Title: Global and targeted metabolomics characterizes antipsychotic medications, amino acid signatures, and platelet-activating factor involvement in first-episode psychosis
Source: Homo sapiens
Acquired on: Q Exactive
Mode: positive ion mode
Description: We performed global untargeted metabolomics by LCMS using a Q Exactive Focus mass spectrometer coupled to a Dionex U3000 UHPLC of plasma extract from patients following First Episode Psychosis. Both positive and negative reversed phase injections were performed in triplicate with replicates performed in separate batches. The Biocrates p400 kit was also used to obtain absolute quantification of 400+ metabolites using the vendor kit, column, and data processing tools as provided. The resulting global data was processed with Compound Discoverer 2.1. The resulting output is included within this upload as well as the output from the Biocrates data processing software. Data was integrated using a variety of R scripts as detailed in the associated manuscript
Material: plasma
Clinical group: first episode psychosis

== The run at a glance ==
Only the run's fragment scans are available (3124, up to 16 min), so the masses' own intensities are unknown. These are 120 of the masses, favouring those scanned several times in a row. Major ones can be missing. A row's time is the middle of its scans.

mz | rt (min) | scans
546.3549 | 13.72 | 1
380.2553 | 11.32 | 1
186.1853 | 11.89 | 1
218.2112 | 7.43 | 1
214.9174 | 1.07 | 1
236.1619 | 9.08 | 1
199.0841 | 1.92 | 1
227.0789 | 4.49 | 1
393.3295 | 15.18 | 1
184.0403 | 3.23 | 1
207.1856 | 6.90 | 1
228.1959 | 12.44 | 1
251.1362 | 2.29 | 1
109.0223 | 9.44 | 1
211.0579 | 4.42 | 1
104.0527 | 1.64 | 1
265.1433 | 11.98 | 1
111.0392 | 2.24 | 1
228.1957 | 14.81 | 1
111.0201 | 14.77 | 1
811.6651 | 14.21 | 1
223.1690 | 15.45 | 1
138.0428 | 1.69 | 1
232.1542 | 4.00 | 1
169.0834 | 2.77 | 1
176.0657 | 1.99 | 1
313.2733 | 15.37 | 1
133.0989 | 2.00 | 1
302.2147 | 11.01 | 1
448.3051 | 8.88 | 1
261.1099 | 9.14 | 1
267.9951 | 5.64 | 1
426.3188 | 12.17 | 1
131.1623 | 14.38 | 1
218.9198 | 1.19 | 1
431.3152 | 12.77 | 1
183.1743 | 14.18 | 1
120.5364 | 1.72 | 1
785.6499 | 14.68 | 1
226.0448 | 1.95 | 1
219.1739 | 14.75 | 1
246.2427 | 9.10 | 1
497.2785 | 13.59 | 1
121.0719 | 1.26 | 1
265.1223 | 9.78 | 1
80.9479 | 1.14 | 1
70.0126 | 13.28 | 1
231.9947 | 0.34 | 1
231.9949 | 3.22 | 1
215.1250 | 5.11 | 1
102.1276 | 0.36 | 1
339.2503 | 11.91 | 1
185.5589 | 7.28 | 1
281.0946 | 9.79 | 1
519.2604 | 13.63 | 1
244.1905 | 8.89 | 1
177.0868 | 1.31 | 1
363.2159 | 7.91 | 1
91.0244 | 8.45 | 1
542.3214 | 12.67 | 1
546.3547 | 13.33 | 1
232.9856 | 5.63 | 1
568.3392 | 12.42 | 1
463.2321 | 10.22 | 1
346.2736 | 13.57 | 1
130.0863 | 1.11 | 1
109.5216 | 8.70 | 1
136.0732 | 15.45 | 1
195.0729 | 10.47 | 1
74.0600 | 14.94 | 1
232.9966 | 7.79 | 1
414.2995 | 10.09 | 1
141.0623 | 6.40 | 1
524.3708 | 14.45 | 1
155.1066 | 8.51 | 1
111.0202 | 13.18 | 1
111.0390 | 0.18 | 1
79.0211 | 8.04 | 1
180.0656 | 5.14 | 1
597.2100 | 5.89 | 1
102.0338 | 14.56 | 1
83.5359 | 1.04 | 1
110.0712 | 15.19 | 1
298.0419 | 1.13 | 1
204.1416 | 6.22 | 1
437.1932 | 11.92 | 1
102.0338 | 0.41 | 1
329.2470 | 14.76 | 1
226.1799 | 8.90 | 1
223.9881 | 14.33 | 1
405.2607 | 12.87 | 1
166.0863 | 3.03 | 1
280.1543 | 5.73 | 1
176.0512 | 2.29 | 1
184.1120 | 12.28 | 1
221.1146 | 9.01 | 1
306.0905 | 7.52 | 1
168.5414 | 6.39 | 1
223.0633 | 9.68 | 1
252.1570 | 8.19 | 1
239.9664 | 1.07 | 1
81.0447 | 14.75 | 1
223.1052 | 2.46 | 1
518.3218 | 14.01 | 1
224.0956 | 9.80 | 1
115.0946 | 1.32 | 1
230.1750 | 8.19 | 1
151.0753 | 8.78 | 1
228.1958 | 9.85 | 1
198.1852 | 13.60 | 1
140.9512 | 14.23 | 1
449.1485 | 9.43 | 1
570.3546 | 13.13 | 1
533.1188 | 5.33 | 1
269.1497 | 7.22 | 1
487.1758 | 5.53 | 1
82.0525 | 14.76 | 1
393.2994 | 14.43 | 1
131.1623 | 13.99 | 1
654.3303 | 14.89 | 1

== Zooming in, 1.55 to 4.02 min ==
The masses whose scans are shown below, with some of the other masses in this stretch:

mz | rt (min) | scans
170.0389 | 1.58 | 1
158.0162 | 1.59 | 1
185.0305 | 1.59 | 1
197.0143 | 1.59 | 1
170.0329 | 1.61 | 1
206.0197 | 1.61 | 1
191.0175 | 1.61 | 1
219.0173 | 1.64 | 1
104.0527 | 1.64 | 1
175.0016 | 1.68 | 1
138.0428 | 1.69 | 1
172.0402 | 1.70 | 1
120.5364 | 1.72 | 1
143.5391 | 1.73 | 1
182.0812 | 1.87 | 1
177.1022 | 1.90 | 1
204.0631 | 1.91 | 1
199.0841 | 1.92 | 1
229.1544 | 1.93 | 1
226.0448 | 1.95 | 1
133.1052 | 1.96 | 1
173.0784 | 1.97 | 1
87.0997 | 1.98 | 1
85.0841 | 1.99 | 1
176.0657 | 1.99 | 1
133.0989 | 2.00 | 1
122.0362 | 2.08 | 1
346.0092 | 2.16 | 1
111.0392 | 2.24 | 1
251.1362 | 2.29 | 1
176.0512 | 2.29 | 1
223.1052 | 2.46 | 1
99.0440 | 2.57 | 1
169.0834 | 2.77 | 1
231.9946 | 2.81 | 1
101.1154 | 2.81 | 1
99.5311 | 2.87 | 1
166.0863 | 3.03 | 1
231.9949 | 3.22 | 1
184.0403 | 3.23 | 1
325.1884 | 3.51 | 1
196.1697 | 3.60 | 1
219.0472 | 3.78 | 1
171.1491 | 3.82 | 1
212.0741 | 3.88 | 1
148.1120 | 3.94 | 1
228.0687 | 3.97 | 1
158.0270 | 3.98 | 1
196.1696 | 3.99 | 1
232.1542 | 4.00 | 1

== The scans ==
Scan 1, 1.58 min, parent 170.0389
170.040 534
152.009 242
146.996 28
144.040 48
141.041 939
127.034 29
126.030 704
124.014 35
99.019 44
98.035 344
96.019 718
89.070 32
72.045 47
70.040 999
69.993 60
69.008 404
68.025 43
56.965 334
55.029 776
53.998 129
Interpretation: Likely Uric acid, O=c1[nH]c(=O)c2[nH]c(O)nc2[nH]1 (C5H4N4O3, [M+H]+). What was isolated is the M+1 isotope of that ion.

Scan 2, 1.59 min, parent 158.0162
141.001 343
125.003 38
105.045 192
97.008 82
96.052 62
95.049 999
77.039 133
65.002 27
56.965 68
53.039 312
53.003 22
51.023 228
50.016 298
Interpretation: No annotation.

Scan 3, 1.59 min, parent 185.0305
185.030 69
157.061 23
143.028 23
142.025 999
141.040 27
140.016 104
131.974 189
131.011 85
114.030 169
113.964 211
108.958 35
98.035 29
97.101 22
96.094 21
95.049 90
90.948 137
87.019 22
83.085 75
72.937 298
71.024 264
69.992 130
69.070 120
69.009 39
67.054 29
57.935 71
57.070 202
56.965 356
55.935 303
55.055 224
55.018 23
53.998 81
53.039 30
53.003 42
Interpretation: Tentative composition C5H5N4O4+. A better scan would help confirm this.

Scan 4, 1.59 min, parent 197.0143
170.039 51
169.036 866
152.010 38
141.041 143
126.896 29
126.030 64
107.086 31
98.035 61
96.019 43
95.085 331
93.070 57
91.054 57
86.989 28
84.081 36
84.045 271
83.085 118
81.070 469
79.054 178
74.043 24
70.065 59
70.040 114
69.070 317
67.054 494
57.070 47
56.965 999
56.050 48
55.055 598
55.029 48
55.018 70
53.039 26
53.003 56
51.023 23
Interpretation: No confident match or formula.

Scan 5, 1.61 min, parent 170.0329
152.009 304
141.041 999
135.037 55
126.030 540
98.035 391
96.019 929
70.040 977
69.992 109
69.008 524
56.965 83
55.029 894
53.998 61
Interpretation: Low-mass fragments fit 69.008 C2HN2O+, 55.029 C2H3N2+.

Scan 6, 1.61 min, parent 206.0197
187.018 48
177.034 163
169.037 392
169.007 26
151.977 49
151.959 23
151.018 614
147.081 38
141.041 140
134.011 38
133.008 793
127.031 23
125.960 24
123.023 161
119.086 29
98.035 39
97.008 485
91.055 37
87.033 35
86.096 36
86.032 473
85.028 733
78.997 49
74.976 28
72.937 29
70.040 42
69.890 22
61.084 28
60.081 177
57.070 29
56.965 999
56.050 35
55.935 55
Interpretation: Low-mass fragments fit 85.028 C4H5O2+.

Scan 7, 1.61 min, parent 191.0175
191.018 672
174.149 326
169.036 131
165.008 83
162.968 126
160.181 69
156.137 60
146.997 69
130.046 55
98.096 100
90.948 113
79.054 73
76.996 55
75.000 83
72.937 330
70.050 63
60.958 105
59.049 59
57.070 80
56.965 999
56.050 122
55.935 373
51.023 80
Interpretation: The ion is C5H4N4NaO3+. Another ion of the same compound would help confirm this. Much of the strong signal is not assigned to this ion.

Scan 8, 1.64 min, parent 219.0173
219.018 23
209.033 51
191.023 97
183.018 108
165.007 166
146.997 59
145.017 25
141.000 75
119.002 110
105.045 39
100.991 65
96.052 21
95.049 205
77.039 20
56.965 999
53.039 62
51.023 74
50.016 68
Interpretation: Losses from the precursor: C6H10O5 to 56.965. Low-mass fragments fit 53.039 C4H5+, 51.023 C4H3+.

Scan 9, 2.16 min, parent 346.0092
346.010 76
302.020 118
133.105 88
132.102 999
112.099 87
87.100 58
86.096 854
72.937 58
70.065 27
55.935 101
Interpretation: Losses from the precursor: CO2 to 302.020. Low-mass fragments fit 86.096 C5H12N+. Candidate ion formulas, none certain: C8H14NO10P2+, score 0.31.

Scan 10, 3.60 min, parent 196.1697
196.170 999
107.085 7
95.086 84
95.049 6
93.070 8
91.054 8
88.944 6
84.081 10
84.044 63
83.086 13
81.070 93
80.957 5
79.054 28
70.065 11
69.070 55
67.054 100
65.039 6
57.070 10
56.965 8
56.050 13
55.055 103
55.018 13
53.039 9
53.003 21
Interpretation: The ion is C12H22NO+.
Fragment ions: 196.170 = C12H22NO+ precursor | 107.085 = C8H11+ loss of C4H11NO | 95.086 = C7H11+ loss of C5H11NO | 95.049 = C6H7O+ loss of C6H15N | 93.070 = C7H9+ loss of C5H13NO | 91.054 = C7H7+ | 84.081 = C5H10N+ loss of C7H12O | 84.044 = C4H6NO+ loss of C8H16 | 83.086 = C6H11+ loss of C6H11NO | 81.070 = C6H9+ loss of C6H13NO | 79.054 = C6H7+ loss of C6H15NO | 70.065 = C4H8N+ loss of C8H14O | 69.070 = C5H9+ loss of C7H13NO | 67.054 = C5H7+ loss of C7H15NO | 65.039 = C5H5+ loss of C7H17NO | 57.070 = C4H9+ loss of C8H13NO | 56.050 = C3H6N+ loss of C9H16O | 55.055 = C4H7+ loss of C8H15NO | 55.018 = C3H3O+ loss of C9H19N | 53.039 = C4H5+ loss of C8H17NO | 53.003 = C3HO+ loss of C9H21N

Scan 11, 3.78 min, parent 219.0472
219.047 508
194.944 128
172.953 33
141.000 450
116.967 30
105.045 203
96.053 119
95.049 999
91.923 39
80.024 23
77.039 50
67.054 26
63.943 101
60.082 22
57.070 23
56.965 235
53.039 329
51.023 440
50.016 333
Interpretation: [M+H]+ of C12H10O2S: Diphenylsulfone, O=S(=O)(c1ccccc1)c1ccccc1. Likely class: Benzene and substituted derivatives.
Chance of each structure for C12H10O2S [M+H]+: 0.93 Diphenylsulfone, O=S(=O)(c1ccccc1)c1ccccc1 | 0.07 none of these
Fragment ions: 219.047 = C12H11O2S+ precursor | 141.000 = C6H5O2S+ (piece *S(=O)(=O)c1ccccc1) | 95.049 = C6H7O+ loss of C6H4OS | 77.039 = C6H5+ phenyl | 53.039 = C4H5+ loss of C8H6O2S | 51.023 = C4H3+ loss of C8H8O2S | 50.016 = C4H2+•

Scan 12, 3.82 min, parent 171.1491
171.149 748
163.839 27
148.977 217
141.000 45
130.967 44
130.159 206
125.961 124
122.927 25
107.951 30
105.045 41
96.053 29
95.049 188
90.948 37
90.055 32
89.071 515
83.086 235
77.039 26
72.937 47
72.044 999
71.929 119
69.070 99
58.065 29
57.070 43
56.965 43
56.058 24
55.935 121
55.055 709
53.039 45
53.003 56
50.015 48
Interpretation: Ion C9H19N2O+, likely [M+H]+ of C9H18N2O; structure open.
Chance of each structure for C9H18N2O [M+H]+: 0.38 3-Cyclohexyl-1,1-dimethylurea, CN(C)C(=O)NC1CCCCC1 | 0.62 none of these
Fragment ions: 171.149 = C9H19N2O+ precursor | 89.071 = C3H9N2O+ loss of C6H10 | 83.086 = C6H11+ loss of C3H8N2O | 72.044 = C3H6NO+ loss of C6H13N | 69.070 = C5H9+ loss of C4H10N2O | 57.070 = C4H9+ loss of C5H10N2O | 55.055 = C4H7+ loss of C5H12N2O | 53.039 = C4H5+ loss of C5H14N2O | 53.003 = C3HO+

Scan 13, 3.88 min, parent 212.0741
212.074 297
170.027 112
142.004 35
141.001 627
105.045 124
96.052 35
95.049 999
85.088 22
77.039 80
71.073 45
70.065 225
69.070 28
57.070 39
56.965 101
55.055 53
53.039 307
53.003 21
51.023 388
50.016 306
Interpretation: Tentative composition C10H14NO2S+.
Chance of each structure for C10H13NO2S [M+H]+: 0.44 1-(benzenesulfonyl)pyrrolidine, O=S(=O)(c1ccccc1)N1CCCC1 | 0.56 none of these
Fragment ions: 212.074 = C10H14NO2S+ precursor | 170.027 = C7H8NO2S+ loss of C3H6 | 141.001 = C6H5O2S+ loss of C4H9N | 95.049 = C6H7O+ loss of C4H7NOS | 77.039 = C6H5+ loss of C4H9NO2S | 70.065 = C4H8N+ loss of C6H6O2S | 55.055 = C4H7+ loss of C6H7NO2S | 53.039 = C4H5+ loss of C6H9NO2S | 51.023 = C4H3+ loss of C6H11NO2S | 50.016 = C4H2+•

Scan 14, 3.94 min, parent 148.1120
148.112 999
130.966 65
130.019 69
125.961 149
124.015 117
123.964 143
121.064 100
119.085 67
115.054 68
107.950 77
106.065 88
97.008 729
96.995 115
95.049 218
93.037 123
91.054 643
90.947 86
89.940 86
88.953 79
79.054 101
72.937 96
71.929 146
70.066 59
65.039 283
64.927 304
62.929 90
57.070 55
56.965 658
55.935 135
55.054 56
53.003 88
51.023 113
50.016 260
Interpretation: Tentative composition C10H14N+. Much of the strong signal is not assigned to this ion.

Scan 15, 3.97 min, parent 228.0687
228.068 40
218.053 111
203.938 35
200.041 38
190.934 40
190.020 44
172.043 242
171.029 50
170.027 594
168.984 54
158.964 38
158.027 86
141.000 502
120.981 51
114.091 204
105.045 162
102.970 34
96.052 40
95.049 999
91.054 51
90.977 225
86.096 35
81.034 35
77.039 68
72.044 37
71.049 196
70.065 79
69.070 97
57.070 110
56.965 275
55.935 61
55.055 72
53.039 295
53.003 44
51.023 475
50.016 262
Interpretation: Ion C10H14NO3S+, likely [M+H]+ of C10H13NO3S; structure open.
Chance of each structure for C10H13NO3S [M+H]+: 0.36 N-(3-oxobutyl)benzenesulfonamide, CC(=O)CCNS(=O)(=O)c1ccccc1 | 0.64 none of these
Fragment ions: 228.068 = C10H14NO3S+ precursor | 172.043 = C7H10NO2S+ loss of C3H4O | 170.027 = C7H8NO2S+ loss of C3H6O | 158.027 = C6H8NO2S+ loss of C4H6O | 141.000 = C6H5O2S+ loss of C4H9NO | 114.091 = C6H12NO+ loss of C4H2O2S | 95.049 = C6H7O+ loss of C4H7NO2S | 91.054 = C7H7+ loss of C3H7NO3S | 77.039 = C6H5+ loss of C4H9NO3S | 71.049 = C4H7O+ loss of C6H7NO2S | 70.065 = C4H8N+ loss of C6H6O3S | 69.070 = C5H9+ loss of C5H5NO3S | 57.070 = C4H9+ loss of C6H5NO3S | 55.055 = C4H7+ loss of C6H7NO3S | 53.039 = C4H5+ loss of C6H9NO3S | 53.003 = C3HO+ loss of C7H13NO2S | 51.023 = C4H3+ loss of C6H11NO3S | 50.016 = C4H2+•

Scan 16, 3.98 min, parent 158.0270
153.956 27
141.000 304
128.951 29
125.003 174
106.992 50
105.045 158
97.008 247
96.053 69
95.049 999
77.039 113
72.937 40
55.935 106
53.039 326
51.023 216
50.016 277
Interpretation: Formula C6H7NO2S, ion [M+H]+. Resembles Benzenesulfonamide (N=S(=O)(O)c1ccccc1) but not peak for peak; possibly an isomer.
Fragment ions: 95.049 = C6H7O+ loss of HNOS | 77.039 = C6H5+ loss of H3NO2S | 53.039 = C4H5+ loss of C2H3NO2S | 51.023 = C4H3+ loss of C2H5NO2S | 50.016 = C4H2+•

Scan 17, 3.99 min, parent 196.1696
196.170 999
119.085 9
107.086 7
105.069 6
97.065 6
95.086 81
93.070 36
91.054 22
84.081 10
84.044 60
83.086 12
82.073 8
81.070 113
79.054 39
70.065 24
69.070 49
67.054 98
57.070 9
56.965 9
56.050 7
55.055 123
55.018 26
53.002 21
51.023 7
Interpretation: Ion C12H22NO+, likely [M+H]+ of C12H21NO; structure open.
Chance of each structure for C12H21NO [M+H]+: 0.17 5-[(E)-oct-1-enyl]pyrrolidin-2-one, CCCCCCC=CC1CCC(=O)N1 | 0.83 none of these
Fragment ions: 196.170 = C12H22NO+ precursor | 119.085 = C9H11+ | 107.086 = C8H11+ loss of C4H11NO | 105.069 = C8H9+ | 97.065 = C6H9O+ loss of C6H13N | 95.086 = C7H11+ loss of C5H11NO | 93.070 = C7H9+ loss of C5H13NO | 91.054 = C7H7+ | 84.081 = C5H10N+ loss of C7H12O | 84.044 = C4H6NO+ loss of C8H16 | 83.086 = C6H11+ loss of C6H11NO | 81.070 = C6H9+ loss of C6H13NO | 79.054 = C6H7+ loss of C6H15NO | 70.065 = C4H8N+ loss of C8H14O | 69.070 = C5H9+ loss of C7H13NO | 67.054 = C5H7+ loss of C7H15NO | 57.070 = C4H9+ loss of C8H13NO | 56.050 = C3H6N+ loss of C9H16O | 55.055 = C4H7+ loss of C8H15NO | 55.018 = C3H3O+ loss of C9H19N | 53.002 = C3HO+ loss of C9H21N | 51.023 = C4H3+ loss of C8H19NO

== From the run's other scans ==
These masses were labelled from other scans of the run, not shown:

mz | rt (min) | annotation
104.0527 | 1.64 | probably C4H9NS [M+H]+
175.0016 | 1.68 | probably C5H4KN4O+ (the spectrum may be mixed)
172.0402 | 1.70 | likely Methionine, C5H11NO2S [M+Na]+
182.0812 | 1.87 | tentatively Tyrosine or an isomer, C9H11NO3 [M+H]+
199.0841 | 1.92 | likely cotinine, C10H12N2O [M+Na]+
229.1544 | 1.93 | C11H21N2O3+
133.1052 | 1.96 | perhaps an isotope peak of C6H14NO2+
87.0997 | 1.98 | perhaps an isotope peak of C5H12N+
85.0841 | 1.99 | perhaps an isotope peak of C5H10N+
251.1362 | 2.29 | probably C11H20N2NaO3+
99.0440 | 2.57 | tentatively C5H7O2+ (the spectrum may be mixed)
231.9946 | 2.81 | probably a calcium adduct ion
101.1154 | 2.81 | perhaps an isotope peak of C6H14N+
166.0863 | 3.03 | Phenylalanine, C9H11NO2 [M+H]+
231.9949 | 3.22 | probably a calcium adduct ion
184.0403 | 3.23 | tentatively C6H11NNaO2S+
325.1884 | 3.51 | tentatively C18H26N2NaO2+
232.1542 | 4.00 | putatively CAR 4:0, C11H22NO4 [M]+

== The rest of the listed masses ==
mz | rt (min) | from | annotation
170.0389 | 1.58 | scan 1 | perhaps an isotope peak of C5H5N4O3+
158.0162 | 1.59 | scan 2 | unknown
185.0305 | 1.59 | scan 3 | tentatively C5H5N4O4+
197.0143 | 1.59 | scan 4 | unknown
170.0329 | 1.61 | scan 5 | unknown
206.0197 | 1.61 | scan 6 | unknown
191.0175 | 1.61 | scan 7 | probably C5H4N4NaO3+ (the spectrum may be mixed)
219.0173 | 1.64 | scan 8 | unknown
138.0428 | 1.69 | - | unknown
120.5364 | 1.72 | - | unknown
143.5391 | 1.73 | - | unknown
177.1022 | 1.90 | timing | probably [M+H]+ of the molecule that gives 199.0841 (likely cotinine)
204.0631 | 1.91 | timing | probably [M+Na]+ of the molecule that gives 182.0812 (tentatively Tyrosine or an isomer)
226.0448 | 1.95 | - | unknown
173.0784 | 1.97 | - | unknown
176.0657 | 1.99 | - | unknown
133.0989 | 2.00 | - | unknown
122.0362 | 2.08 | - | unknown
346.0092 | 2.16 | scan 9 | unknown
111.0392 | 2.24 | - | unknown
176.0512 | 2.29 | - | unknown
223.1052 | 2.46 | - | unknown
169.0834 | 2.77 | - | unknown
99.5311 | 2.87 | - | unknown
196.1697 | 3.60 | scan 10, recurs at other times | C12H22NO+ (perhaps background, or a peak's tail)
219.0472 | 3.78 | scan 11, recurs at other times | Diphenylsulfone, C12H10O2S [M+H]+, usually a lab contaminant (perhaps background, or a peak's tail)
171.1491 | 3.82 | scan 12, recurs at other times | probably C9H18N2O [M+H]+ (perhaps background, or a peak's tail)
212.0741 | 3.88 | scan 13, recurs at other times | tentatively C10H14NO2S+ (perhaps background, or a peak's tail)
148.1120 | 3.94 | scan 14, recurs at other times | tentatively C10H14N+ (the spectrum may be mixed) (perhaps background, or a peak's tail)
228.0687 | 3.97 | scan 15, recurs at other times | probably C10H13NO3S [M+H]+ (perhaps background, or a peak's tail)
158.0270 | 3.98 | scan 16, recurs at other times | tentatively Benzenesulfonamide or an isomer, C6H7NO2S [M+H]+ (perhaps background, or a peak's tail)
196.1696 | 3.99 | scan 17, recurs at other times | probably C12H21NO [M+H]+ (perhaps background, or a peak's tail)

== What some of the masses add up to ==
- At 1.87 min, 2 masses probably come from one molecule, tentatively Tyrosine or an isomer (C9H11NO3): 182.0812 [M+H]+ and 204.0631 [M+Na]+.
- At 1.92 min, 2 masses probably come from one molecule, likely cotinine (C10H12N2O): 199.0841 [M+Na]+ and 177.1022 [M+H]+.